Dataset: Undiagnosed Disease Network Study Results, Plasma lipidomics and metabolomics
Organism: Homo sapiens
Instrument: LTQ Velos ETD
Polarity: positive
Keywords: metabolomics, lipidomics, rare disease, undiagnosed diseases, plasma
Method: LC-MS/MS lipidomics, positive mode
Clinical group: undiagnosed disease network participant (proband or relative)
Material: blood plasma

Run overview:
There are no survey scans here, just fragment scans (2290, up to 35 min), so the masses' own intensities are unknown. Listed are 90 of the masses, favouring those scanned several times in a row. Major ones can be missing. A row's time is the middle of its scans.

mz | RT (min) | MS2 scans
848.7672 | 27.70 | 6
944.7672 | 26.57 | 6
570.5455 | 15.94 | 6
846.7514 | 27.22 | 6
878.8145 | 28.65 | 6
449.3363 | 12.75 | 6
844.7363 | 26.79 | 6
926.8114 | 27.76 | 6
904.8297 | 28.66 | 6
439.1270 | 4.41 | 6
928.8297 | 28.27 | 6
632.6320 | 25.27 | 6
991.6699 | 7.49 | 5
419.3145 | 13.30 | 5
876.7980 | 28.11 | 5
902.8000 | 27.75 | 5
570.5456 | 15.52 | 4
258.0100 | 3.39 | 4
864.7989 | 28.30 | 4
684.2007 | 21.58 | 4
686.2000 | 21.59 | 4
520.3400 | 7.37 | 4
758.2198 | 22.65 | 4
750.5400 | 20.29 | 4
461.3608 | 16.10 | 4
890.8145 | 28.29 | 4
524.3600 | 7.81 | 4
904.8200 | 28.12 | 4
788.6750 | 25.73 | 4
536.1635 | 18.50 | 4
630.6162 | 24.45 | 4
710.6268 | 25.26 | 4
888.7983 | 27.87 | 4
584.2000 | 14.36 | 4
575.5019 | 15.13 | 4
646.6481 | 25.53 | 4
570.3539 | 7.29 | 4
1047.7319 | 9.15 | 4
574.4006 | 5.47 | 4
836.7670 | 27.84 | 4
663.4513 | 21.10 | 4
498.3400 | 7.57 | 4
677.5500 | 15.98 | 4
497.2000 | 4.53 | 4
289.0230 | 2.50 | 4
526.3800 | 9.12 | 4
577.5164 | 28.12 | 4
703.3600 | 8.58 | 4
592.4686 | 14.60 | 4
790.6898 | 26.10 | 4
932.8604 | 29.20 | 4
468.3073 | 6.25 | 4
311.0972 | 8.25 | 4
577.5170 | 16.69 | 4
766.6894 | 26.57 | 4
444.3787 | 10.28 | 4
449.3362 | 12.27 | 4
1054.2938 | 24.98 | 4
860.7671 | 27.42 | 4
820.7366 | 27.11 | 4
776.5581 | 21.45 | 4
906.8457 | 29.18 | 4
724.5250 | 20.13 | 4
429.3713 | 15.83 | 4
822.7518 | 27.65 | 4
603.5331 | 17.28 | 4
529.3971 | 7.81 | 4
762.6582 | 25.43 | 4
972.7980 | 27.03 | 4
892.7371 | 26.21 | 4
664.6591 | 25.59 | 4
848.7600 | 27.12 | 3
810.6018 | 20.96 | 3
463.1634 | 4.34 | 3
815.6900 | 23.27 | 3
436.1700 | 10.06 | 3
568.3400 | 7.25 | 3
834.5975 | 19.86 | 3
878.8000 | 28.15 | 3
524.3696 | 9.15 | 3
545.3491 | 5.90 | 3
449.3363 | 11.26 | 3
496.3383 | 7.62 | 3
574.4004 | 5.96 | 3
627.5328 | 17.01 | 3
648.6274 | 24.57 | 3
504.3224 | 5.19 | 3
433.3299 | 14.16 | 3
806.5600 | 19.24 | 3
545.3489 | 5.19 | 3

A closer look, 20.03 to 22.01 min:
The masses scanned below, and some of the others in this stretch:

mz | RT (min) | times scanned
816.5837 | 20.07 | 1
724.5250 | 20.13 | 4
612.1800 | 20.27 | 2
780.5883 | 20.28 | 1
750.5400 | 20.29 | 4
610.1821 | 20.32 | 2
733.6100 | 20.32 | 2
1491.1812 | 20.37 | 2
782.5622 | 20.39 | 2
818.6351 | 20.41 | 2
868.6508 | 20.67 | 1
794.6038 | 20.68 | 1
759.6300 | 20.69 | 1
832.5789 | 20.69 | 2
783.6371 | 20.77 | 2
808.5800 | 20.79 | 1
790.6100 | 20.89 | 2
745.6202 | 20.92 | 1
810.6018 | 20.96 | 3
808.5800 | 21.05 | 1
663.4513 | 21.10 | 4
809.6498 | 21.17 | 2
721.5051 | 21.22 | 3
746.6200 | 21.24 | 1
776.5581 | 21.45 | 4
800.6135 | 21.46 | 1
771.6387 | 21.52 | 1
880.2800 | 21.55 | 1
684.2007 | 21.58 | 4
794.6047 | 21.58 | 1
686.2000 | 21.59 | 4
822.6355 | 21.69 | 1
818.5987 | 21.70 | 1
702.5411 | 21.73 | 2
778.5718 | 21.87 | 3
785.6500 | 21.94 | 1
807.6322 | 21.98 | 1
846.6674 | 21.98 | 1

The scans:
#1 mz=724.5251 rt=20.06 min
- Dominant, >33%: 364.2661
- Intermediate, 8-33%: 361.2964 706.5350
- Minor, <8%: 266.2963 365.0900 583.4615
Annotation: Best ion formula, uncertain: C41H75NO7P+. This scan alone may not settle the call.

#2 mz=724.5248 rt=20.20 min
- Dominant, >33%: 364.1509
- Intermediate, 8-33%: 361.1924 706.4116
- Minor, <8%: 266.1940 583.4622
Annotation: Tentatively the lipid PE 36:3 (C41H76NO8P, [M+H-H2O]+).

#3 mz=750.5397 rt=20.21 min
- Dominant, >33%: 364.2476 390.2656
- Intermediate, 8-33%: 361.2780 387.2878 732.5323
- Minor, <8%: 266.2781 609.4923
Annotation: The ion is C43H77NO7P+. This scan alone may not settle the call.

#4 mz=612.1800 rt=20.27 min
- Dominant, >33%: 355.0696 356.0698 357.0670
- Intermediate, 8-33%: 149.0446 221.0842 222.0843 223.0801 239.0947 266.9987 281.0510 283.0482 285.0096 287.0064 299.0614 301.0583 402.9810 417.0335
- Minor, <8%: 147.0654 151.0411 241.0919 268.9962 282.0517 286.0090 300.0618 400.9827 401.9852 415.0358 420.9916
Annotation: Low-mass fragments fit 149.0446 C5H9O5+, 147.0654 C6H11O4+. No confident formula. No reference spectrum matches.

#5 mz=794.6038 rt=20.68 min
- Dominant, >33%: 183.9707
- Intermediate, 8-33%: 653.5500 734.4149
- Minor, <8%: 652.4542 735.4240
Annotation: Best ion formula, uncertain: C46H85NO7P+. Some main peaks are unassigned, so the spectrum may be mixed.

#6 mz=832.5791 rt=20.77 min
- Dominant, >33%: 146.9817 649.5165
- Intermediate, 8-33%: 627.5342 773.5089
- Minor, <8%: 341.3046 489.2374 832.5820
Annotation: Losses from the precursor: C3H9N to 773.5089. Tentatively the lipid PC 38:4 (C46H84NO8P, [M+Na]+).

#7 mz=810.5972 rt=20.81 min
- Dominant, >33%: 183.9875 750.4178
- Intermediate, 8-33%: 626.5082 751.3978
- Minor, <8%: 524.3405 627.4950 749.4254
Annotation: Best ion formula, uncertain: C46H85NO8P+. This scan alone may not settle the call.

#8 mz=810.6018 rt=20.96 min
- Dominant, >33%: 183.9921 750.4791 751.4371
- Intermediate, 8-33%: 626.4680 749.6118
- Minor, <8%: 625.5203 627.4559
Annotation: Best ion formula, uncertain: C46H85NO8P+. This scan alone may not settle the call. Some main peaks are unassigned, so the spectrum may be mixed.

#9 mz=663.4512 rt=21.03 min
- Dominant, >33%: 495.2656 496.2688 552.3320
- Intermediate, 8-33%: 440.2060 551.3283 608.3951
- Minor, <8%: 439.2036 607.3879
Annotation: [M+H]+ of C42H63O4P, probably Tris(2,4-di-tert-butylphenyl)phosphate, CC(C)(C)c1ccc(OP(=O)(Oc2ccc(C(C)(C)C)cc2C(C)(C)C)Oc2ccc(C(C)(C)C)cc2C(C)(C)C)c(C(C)(C)C)c1.

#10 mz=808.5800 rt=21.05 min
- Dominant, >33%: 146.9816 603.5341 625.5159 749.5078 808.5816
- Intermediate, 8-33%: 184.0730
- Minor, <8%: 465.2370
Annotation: Losses from the precursor: C3H9N to 749.5078. Best ion formula, uncertain: C44H84NNaO8P+.

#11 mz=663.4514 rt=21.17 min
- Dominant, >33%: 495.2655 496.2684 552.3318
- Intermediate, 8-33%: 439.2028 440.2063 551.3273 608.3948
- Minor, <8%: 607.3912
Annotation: [M+H]+ of C42H63O4P, probably Tris(2,4-di-tert-butylphenyl)phosphate, CC(C)(C)c1ccc(OP(=O)(Oc2ccc(C(C)(C)C)cc2C(C)(C)C)Oc2ccc(C(C)(C)C)cc2C(C)(C)C)c(C(C)(C)C)c1.

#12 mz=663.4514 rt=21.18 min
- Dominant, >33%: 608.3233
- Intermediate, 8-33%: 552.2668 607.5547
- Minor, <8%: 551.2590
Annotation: The ion is C42H64O4P+. This scan alone may not settle the call. Some main peaks are unassigned, so the spectrum may be mixed.

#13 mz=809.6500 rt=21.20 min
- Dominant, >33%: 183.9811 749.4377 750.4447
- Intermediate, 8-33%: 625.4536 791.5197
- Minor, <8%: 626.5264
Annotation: Best ion formula, uncertain: C47H90N2O6P+. This scan alone may not settle the call. Some main peaks are unassigned, so the spectrum may be mixed.

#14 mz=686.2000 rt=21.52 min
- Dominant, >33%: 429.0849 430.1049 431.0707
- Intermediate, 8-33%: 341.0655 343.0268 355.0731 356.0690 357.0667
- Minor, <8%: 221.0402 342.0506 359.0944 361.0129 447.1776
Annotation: Likely siloxane background ion. This scan alone may not settle the call.

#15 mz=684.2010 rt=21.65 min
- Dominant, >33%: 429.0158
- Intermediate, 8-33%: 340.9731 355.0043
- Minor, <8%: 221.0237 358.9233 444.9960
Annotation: Likely siloxane background ion. This scan alone may not settle the call.

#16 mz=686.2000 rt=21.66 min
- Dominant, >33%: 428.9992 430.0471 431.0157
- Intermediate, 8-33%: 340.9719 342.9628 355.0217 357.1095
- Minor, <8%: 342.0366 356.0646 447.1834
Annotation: Likely siloxane background ion. This scan alone may not settle the call.

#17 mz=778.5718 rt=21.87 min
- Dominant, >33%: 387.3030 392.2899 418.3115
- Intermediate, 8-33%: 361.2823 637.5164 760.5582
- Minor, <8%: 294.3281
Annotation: Best ion formula, uncertain: C45H81NO7P+. This scan alone may not settle the call.

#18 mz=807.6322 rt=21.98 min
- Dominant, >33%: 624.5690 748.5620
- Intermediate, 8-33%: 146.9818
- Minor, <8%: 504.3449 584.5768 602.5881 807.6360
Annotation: Losses from the precursor: C3H9N to 748.5620. Tentatively the lipid SM 40:2;O2 (C45H89N2O6P, [M+Na]+).

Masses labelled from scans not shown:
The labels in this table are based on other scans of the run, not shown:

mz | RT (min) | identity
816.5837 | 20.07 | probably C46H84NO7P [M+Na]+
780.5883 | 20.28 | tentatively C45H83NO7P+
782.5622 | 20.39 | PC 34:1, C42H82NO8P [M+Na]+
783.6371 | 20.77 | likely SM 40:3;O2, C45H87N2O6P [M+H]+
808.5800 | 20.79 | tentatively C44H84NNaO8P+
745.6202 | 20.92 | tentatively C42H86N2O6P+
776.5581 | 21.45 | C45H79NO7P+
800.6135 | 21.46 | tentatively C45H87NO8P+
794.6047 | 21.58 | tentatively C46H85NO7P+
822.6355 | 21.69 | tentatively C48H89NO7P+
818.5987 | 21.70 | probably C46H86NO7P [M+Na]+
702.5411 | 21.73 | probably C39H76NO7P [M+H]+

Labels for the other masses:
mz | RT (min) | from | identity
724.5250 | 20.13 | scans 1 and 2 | tentatively PE 36:3, C41H76NO8P [M+H-H2O]+
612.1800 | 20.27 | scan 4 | no label
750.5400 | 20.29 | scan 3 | probably C43H77NO7P+
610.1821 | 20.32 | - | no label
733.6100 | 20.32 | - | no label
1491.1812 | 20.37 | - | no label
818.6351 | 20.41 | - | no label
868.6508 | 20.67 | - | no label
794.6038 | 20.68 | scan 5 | tentatively C46H85NO7P+ (the spectrum may be mixed)
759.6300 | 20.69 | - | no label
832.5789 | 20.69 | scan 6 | tentatively PC 38:4, C46H84NO8P [M+Na]+
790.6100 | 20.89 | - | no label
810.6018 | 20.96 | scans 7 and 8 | tentatively C46H85NO8P+
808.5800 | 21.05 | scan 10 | tentatively C44H84NNaO8P+
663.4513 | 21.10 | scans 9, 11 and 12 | likely Tris(2,4-di-tert-butylphenyl)phosphate, C42H63O4P [M+H]+, usually a lab contaminant
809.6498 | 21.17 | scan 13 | tentatively C47H90N2O6P+ (the spectrum may be mixed)
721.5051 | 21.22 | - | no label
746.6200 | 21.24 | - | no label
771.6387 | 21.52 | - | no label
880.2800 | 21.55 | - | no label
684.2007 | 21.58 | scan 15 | probably a siloxane background ion
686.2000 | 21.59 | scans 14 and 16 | probably a siloxane background ion
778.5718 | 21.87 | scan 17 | tentatively C45H81NO7P+
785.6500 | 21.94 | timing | probably [M+H]+ of the molecule that gives 807.6322 (tentatively SM 40:2;O2)
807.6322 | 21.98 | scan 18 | tentatively SM 40:2;O2, C45H89N2O6P [M+Na]+
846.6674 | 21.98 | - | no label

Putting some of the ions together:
- At 21.98 min, 2 masses probably come from one molecule, tentatively SM 40:2;O2 (C45H89N2O6P): 807.6322 [M+Na]+ and 785.6500 [M+H]+.